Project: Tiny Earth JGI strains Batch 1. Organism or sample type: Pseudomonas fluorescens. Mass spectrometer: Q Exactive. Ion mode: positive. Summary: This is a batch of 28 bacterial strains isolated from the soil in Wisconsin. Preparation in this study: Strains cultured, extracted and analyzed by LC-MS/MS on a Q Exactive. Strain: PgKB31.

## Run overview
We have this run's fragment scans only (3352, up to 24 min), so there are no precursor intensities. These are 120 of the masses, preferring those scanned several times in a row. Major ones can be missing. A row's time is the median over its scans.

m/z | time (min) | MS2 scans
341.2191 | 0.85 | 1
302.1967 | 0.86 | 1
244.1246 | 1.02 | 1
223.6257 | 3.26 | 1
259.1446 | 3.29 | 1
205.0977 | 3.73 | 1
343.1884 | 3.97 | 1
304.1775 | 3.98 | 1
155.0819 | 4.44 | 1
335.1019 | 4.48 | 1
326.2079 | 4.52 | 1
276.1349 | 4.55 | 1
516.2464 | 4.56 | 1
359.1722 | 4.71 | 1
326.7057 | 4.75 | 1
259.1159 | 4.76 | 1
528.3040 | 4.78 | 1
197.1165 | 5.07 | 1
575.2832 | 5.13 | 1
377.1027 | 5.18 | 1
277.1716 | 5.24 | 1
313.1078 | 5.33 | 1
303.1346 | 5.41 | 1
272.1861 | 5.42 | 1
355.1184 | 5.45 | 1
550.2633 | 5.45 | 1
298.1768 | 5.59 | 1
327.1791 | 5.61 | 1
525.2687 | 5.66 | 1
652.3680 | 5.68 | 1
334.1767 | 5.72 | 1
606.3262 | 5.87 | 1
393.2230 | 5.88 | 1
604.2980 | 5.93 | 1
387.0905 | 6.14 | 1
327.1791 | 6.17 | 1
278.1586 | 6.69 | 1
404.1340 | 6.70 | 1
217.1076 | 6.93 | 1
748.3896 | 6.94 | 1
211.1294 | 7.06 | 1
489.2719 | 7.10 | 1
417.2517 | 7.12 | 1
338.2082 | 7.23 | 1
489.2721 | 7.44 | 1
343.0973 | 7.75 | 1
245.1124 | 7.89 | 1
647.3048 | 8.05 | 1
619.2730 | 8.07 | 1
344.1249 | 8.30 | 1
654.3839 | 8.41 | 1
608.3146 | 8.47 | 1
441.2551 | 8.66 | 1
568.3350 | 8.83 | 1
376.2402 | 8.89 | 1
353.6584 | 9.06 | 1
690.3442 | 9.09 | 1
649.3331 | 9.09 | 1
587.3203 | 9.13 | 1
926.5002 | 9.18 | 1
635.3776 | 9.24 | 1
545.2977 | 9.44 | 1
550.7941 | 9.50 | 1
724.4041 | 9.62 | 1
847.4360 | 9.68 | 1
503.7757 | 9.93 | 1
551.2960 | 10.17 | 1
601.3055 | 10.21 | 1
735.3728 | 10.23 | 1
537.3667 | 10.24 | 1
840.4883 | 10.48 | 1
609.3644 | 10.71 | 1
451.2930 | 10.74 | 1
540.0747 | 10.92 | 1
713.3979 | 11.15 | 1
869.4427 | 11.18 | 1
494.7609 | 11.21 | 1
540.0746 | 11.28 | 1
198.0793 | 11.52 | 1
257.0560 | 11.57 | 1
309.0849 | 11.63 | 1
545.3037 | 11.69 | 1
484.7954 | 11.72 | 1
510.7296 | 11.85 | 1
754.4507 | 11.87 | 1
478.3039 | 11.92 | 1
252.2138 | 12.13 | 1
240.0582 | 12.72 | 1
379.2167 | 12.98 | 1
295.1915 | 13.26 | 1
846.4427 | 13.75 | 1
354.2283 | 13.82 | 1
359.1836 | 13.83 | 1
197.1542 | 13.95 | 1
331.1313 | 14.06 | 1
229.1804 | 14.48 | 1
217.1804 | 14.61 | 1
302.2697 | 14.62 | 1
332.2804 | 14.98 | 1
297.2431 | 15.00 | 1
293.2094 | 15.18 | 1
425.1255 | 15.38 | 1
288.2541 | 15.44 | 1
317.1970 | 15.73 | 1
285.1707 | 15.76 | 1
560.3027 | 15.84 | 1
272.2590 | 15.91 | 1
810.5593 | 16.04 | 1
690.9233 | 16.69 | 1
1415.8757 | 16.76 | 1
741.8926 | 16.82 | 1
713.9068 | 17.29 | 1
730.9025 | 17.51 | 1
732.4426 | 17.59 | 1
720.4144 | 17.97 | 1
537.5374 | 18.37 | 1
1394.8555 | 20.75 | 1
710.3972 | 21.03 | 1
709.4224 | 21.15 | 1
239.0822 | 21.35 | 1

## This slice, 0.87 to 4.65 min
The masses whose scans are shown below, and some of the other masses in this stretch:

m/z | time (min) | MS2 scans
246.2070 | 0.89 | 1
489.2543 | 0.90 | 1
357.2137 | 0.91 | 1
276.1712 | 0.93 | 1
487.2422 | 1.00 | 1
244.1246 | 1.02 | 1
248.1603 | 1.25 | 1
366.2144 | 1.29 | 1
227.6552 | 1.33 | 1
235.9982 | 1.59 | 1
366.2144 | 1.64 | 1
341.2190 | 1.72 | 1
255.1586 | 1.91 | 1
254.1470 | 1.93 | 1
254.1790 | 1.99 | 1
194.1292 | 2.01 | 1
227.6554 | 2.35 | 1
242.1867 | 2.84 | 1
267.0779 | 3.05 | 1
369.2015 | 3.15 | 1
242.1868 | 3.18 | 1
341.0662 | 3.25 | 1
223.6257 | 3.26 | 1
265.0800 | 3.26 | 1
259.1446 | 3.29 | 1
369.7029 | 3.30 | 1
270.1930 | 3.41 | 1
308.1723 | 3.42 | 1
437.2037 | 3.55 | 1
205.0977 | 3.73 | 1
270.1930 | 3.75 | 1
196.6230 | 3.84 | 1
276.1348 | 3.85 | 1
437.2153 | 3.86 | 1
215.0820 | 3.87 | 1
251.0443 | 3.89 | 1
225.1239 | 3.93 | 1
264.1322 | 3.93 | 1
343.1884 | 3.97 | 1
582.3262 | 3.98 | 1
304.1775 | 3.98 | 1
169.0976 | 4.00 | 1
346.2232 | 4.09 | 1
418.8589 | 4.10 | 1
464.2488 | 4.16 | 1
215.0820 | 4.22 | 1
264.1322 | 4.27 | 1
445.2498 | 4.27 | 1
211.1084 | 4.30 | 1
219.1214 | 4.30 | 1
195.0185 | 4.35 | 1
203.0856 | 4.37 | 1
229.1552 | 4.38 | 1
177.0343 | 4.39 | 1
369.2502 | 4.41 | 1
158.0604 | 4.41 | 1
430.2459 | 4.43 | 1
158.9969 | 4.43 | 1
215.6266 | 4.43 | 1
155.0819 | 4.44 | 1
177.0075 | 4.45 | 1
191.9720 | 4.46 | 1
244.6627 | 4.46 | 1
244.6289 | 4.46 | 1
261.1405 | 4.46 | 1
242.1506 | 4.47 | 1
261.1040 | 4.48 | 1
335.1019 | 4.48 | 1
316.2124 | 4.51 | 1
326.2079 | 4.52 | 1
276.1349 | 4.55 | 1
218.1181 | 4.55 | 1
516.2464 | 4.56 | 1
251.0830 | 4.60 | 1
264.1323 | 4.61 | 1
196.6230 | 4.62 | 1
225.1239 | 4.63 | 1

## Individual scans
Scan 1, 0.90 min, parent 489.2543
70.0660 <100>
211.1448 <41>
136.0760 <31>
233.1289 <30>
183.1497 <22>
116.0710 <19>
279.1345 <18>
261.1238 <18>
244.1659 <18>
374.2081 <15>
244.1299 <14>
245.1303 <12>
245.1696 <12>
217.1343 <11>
Fragments with one fitting formula: 136.0760 C8H10NO+, 116.0710 C5H10NO2+. Formula: undetermined. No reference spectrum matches.

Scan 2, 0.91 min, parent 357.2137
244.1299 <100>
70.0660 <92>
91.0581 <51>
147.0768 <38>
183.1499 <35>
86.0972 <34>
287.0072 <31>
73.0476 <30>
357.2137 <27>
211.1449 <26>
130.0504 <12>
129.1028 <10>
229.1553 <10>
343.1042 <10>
Ion C16H29N4O5+, likely [M+H]+ of C16H28N4O5; structure open.
Peaks: 357.2137: precursor | 244.1299: C10H18N3O4+ (loss of C6H11NO) | 229.1553: C11H21N2O3+ (loss of C5H8N2O2) | 211.1449: C11H19N2O2+ (loss of C5H10N2O3) | 183.1499: C10H19N2O+ (loss of C6H10N2O4) | 147.0768: C5H11N2O3+ | 130.0504: C5H8NO3+ | 129.1028: C6H13N2O+ | 86.0972: C5H12N+ | 70.0660: C4H8N+
Structure candidates for C16H28N4O5 [M+H]+, most likely first: Leu-Pro-Gln, CC(C)CC(N)C(=O)N1CCCC1C(=O)NC(CCC(N)=O)C(=O)O (0.24) | Ile-Pro-Gln, CCC(C)C(N)C(=O)N1CCCC1C(=O)NC(CCC(N)=O)C(=O)O (0.15) | none of these (0.61)

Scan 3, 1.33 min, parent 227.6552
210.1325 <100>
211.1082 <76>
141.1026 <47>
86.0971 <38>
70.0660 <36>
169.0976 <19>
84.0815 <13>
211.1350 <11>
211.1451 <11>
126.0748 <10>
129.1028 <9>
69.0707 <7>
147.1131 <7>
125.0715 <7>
Formula: undetermined. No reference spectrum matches.

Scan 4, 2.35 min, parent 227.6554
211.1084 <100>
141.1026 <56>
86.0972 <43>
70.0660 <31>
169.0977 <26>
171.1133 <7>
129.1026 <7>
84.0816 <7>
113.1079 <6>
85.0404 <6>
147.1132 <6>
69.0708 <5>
Formula: undetermined. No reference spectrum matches.

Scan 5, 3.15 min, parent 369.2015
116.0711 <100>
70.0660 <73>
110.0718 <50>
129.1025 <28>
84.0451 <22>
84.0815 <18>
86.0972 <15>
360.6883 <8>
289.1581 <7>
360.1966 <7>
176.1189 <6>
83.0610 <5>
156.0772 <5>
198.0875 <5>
Fragments with one fitting formula: 129.1025 C6H13N2O+, 116.0711 C5H10NO2+, 110.0718 C5H8N3+, 86.0972 C5H12N+, 84.0815 C5H10N+, 84.0451 C4H6NO+, 83.0610 C4H7N2+. Formula: undetermined. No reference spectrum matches.

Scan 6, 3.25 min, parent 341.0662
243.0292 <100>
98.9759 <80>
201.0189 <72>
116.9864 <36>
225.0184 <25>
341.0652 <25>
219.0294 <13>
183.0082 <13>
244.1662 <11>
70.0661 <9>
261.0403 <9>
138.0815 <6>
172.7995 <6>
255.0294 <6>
Reads as calcium adduct ion (CaC12H17N2O7+).

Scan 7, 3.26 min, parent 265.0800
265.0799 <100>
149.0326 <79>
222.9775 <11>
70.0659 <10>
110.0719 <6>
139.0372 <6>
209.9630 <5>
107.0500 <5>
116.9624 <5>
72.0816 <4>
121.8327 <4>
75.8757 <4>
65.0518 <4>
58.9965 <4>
Likely Thymidine, Cc1cn(C2CC(O)C(CO)O2)c(=O)[nH]c1=O or a close isomer (C10H14N2O5, [M+Na]+).
Peaks: 265.0799: precursor | 149.0326: C5H6N2NaO2+ (loss of C5H8O3) | 139.0372: C5H8NaO3+ (loss of C5H6N2O2) | 107.0500: C7H7O+ (loss of C3H7N2NaO4) | 72.0816: C4H10N+ (loss of C6H4NNaO5) | 70.0659: C4H8N+ (loss of C6H6NNaO5)
Structure candidates for C10H14N2O5 [M+Na]+, most likely first: Thymidine, Cc1cn(C2CC(O)C(CO)O2)c(=O)[nH]c1=O (0.46) | Cc1cn(C2OCC(O)C2CO)c(=O)nc1O (0.04) | none of these (0.50)

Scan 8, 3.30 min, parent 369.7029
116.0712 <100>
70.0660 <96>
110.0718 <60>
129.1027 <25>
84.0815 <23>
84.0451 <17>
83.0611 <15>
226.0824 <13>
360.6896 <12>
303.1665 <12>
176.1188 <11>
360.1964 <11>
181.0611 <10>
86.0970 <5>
Fragments with one fitting formula: 129.1027 C6H13N2O+, 116.0712 C5H10NO2+, 110.0718 C5H8N3+, 86.0970 C5H12N+, 84.0815 C5H10N+, 84.0451 C4H6NO+, 83.0611 C4H7N2+. Formula: undetermined. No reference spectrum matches.

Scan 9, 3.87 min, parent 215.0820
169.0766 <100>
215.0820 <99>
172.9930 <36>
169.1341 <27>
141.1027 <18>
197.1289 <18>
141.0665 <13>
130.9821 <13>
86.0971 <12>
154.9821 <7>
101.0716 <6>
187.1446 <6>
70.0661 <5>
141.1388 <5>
Tentative composition C12H11N2O2+. The call may need more than this one scan.

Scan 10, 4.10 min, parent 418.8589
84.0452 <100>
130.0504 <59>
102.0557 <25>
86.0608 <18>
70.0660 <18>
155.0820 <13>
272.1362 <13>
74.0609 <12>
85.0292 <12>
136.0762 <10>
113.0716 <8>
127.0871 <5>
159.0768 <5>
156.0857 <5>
Fragments with one fitting formula: 159.0768 C6H11N2O3+, 155.0820 C7H11N2O2+, 136.0762 C8H10NO+, 130.0504 C5H8NO3+, 127.0871 C6H11N2O+, 113.0716 C5H9N2O+, 102.0557 C4H8NO2+, 86.0608 C4H8NO+, 85.0292 C4H5O2+, 84.0452 C4H6NO+. Formula: undetermined. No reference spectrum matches.

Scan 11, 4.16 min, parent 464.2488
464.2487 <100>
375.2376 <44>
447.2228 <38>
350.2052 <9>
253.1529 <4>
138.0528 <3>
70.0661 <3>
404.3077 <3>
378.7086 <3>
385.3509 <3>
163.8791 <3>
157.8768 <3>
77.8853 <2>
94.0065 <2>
Ion C20H35N5NaO6+, likely [M+Na]+ of C20H35N5O6; structure open.
Peaks: 464.2487: precursor | 447.2228: C20H32N4NaO6+ (loss of NH3) | 375.2376: C18H32N4NaO3+ (loss of C2H3NO3) | 350.2052: C13H28N5O6+ (loss of C7H7Na) | 253.1529: C11H22N2NaO3+ | 138.0528: C5H9NNaO2+ | 70.0661: C4H8N+
Structure candidates for C20H35N5O6 [M+Na]+, most likely first: CC(C)CC(N)C(=O)NC(C(=O)N1CCCC1C(=O)NC(CC(N)=O)C(=O)O)C(C)C (in silico) (0.13) | CCC(C)C(N)C(=O)NC(C(=O)N1CCCC1C(=O)NC(CC(N)=O)C(=O)O)C(C)C (in silico) (0.03) | none of these (0.84)

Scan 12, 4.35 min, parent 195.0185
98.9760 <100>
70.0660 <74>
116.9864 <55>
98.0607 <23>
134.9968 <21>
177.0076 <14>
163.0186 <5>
Reads as calcium adduct ion (CaC4H11O6+).

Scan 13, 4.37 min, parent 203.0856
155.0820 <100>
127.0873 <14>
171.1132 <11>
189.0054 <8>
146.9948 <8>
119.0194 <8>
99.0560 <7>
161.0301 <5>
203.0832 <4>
Ion C8H15N2O2S+, likely [M+H]+ of C8H14N2O2S; structure open.
Peaks: 171.1132: C8H15N2O2+ (loss of S) | 155.0820: C7H11N2O2+ (loss of CH4S) | 127.0873: C6H11N2O+ (loss of C2H4OS) | 99.0560: C4H7N2O+ (loss of C4H8OS)

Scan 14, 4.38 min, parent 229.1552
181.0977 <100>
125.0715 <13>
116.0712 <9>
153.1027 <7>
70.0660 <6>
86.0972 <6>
Ion formula C11H21N2O3+; adduct and structure open. May be an in-source fragment.
Peaks: 181.0977: C9H13N2O2+ | 153.1027: C8H13N2O+ (loss of C3H8O2) | 125.0715: C6H9N2O+ (loss of C5H12O2) | 116.0712: C5H10NO2+ (loss of C6H11NO) | 86.0972: C5H12N+ (loss of C6H9NO3) | 70.0660: C4H8N+ (loss of C7H13NO3)

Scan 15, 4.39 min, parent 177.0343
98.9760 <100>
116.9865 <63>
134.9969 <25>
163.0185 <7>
Reads as calcium adduct ion (CaC7H9N2O+).

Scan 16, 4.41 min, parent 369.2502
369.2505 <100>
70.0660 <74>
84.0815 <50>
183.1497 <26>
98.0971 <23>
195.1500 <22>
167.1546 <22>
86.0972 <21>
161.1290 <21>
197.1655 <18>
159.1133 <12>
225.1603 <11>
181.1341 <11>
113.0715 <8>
Tentative composition C18H33N4O4+.
Peaks: 369.2505: precursor | 225.1603: C12H21N2O2+ (loss of C6H12N2O2) | 197.1655: C11H21N2O+ (loss of C7H12N2O3) | 195.1500: C11H19N2O+ (loss of C7H14N2O3) | 183.1497: C10H19N2O+ (loss of C8H14N2O3) | 181.1341: C10H17N2O+ (loss of C8H16N2O3) | 167.1546: C10H19N2+ | 161.1290: C7H17N2O2+ | 159.1133: C7H15N2O2+ | 113.0715: C5H9N2O+ | 98.0971: C6H12N+ | 86.0972: C5H12N+ | 84.0815: C5H10N+ | 70.0660: C4H8N+

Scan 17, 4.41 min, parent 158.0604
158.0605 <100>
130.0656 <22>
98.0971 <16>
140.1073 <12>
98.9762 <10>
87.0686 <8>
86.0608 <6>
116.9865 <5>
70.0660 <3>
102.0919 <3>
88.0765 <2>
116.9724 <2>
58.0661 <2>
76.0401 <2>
Tentative composition C10H8NO+.

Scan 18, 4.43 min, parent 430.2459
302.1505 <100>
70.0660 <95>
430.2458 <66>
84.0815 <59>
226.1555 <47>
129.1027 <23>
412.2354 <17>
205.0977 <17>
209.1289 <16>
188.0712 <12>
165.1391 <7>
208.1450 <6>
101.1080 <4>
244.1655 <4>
Likely NCCCCC(N)C(=O)N1CCCC1C(=O)NC(Cc1c[nH]c2ccccc12)C(=O)O or a close isomer (C22H31N5O4, [M+H]+). Likely class: Carboxylic acids and derivatives.
Peaks: 430.2458: precursor | 412.2354: C22H30N5O3+ (loss of H2O) | 302.1505: C16H20N3O3+ (loss of C6H12N2O) | 244.1655: C11H22N3O3+ (loss of C11H10N2O) | 226.1555: C11H20N3O2+ | 209.1289: C11H17N2O2+ | 208.1450: C11H18N3O+ | 205.0977: C11H13N2O2+ | 188.0712: C11H10NO2+ | 165.1391: C10H17N2+ | 129.1027: C6H13N2O+ | 101.1080: C5H13N2+ | 84.0815: C5H10N+ | 70.0660: C4H8N+

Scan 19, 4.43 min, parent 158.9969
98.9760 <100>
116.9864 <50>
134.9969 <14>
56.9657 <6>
Likely inorganic or metal-containing ion.

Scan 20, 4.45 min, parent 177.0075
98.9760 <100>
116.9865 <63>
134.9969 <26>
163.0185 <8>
Reads as calcium adduct ion (CaC4H9O5+).

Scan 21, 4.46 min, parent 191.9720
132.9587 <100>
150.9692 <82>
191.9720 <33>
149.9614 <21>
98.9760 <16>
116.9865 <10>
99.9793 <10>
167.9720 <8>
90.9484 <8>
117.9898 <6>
Likely inorganic or metal-containing ion.

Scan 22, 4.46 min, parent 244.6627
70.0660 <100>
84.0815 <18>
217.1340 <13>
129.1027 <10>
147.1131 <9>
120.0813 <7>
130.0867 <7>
Formula: undetermined. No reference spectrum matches.

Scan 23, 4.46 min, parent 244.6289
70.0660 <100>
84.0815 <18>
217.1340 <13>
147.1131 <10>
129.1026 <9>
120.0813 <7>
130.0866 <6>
Formula: undetermined. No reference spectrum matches.

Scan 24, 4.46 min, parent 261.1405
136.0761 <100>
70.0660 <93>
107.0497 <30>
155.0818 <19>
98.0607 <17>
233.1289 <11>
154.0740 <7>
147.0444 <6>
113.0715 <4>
Fragments with one fitting formula: 98.0607 C5H8NO+. Formula: undetermined. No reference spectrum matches.

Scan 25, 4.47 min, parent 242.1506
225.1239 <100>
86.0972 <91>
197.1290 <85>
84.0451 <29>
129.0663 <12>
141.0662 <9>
Tentatively CC(C)CC1NC(=O)C(CCC(N)=O)NC1=O or a related isomer (C11H19N3O3, [M+H]+). Likely class: Carboxylic acids and derivatives.
Peaks: 225.1239: C11H17N2O3+ (loss of NH3) | 197.1290: C10H17N2O2+ (loss of CH3NO) | 141.0662: C6H9N2O2+ (loss of C5H11NO) | 129.0663: C5H9N2O2+ (loss of C6H11NO) | 86.0972: C5H12N+ (loss of C6H8N2O3) | 84.0451: C4H6NO+ (loss of C7H14N2O2)

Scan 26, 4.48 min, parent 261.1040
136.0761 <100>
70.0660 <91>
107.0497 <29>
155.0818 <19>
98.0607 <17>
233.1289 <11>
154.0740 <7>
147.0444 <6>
Fragments with one fitting formula: 136.0761 C8H10NO+, 107.0497 C7H7O+, 98.0607 C5H8NO+. Formula: undetermined. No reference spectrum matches.

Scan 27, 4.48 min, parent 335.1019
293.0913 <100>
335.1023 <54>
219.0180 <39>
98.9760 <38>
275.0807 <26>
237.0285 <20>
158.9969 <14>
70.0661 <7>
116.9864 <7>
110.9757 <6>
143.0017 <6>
Precursor loses C2H2O to 293.0913, C2H4O2 to 275.0807. Formula: undetermined. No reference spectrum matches.

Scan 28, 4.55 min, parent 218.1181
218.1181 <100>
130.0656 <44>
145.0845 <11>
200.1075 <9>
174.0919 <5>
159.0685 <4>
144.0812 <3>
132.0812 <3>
Ion C13H16NO2+, likely [M+H]+ of C13H15NO2; structure open.
Peaks: 218.1181: precursor | 200.1075: C13H14NO+ (loss of H2O) | 174.0919: C11H12NO+ (loss of C2H4O) | 144.0812: C10H10N+ (loss of C3H6O2) | 132.0812: C9H10N+ (loss of C4H6O2) | 130.0656: C9H8N+ (loss of C4H8O2)

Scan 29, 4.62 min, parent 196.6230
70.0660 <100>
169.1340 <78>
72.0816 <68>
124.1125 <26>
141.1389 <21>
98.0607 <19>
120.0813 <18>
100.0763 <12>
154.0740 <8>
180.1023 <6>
Formula: undetermined. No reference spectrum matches.

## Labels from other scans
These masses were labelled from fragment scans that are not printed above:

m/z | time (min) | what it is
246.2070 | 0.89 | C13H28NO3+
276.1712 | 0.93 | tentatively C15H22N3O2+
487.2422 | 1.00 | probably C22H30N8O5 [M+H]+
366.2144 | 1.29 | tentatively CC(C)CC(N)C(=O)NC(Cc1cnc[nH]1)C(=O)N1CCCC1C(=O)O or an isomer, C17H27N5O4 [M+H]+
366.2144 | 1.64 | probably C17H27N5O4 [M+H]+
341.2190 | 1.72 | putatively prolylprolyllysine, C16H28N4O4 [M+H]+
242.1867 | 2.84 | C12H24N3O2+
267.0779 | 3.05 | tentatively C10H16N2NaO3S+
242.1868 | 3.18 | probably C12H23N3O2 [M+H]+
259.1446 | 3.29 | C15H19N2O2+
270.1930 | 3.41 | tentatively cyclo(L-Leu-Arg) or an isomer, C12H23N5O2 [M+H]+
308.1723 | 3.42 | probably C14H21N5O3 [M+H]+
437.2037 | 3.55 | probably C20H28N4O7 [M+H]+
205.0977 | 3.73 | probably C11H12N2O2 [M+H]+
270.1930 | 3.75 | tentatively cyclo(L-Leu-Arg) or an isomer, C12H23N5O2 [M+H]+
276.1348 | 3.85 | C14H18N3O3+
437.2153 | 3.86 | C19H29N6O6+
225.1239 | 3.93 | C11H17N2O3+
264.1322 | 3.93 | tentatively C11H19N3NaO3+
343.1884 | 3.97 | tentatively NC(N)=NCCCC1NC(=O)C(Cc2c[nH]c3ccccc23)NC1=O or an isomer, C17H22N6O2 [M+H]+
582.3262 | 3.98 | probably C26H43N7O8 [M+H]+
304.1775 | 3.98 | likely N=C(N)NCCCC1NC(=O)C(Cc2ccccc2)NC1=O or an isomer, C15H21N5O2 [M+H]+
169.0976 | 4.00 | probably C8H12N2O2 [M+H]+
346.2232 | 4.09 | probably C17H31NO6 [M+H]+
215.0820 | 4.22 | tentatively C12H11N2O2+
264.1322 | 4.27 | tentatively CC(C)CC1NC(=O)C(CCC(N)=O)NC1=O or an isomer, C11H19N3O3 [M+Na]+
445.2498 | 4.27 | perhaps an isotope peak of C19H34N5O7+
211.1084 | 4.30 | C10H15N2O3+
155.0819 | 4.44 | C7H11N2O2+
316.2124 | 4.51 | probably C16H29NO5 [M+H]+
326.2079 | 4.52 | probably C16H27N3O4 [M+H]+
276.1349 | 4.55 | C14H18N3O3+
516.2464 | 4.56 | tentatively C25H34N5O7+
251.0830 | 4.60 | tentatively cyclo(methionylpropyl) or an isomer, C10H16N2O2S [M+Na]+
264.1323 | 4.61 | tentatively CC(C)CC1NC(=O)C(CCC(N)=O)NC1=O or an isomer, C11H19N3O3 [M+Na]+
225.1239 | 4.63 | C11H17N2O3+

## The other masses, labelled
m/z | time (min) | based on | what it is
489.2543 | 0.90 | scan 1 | unlabelled
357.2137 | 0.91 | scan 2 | probably C16H28N4O5 [M+H]+
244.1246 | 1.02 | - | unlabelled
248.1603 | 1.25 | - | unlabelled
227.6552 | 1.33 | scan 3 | unlabelled
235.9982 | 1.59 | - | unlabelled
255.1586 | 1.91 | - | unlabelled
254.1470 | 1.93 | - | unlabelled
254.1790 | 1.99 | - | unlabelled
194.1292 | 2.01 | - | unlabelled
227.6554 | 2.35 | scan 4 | unlabelled
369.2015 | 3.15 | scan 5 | unlabelled
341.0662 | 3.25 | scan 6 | probably a calcium adduct ion
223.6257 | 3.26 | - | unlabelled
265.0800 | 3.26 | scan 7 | likely Thymidine or an isomer, C10H14N2O5 [M+Na]+
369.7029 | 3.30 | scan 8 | unlabelled
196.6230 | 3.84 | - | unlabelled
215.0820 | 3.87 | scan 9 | tentatively C12H11N2O2+
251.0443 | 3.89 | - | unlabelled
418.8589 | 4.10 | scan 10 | unlabelled
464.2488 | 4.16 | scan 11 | probably C20H35N5O6 [M+Na]+
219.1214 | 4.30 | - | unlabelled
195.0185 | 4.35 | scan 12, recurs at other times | probably a calcium adduct ion (perhaps background, or a peak's tail)
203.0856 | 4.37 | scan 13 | probably C8H14N2O2S [M+H]+
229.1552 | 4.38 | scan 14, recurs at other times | C11H21N2O3+ (perhaps background, or a peak's tail)
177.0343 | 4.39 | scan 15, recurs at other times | probably a calcium adduct ion (perhaps background, or a peak's tail)
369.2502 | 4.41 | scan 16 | tentatively C18H33N4O4+
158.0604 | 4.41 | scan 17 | tentatively C10H8NO+
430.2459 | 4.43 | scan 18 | likely NCCCCC(N)C(=O)N1CCCC1C(=O)NC(Cc1c[nH]c2ccccc12)C(=O)O or an isomer, C22H31N5O4 [M+H]+
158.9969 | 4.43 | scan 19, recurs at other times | probably an inorganic or metal-containing ion (perhaps background, or a peak's tail)
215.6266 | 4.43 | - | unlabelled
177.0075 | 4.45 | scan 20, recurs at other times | probably a calcium adduct ion (perhaps background, or a peak's tail)
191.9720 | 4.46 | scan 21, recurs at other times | probably an inorganic or metal-containing ion (perhaps background, or a peak's tail)
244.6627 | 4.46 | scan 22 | unlabelled
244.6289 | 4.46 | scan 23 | unlabelled
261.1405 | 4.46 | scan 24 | unlabelled
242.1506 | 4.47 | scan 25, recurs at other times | tentatively CC(C)CC1NC(=O)C(CCC(N)=O)NC1=O or an isomer, C11H19N3O3 [M+H]+ (perhaps background, or a peak's tail)
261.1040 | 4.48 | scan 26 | unlabelled
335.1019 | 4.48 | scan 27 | unlabelled
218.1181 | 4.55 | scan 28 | probably C13H15NO2 [M+H]+
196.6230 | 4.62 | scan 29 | unlabelled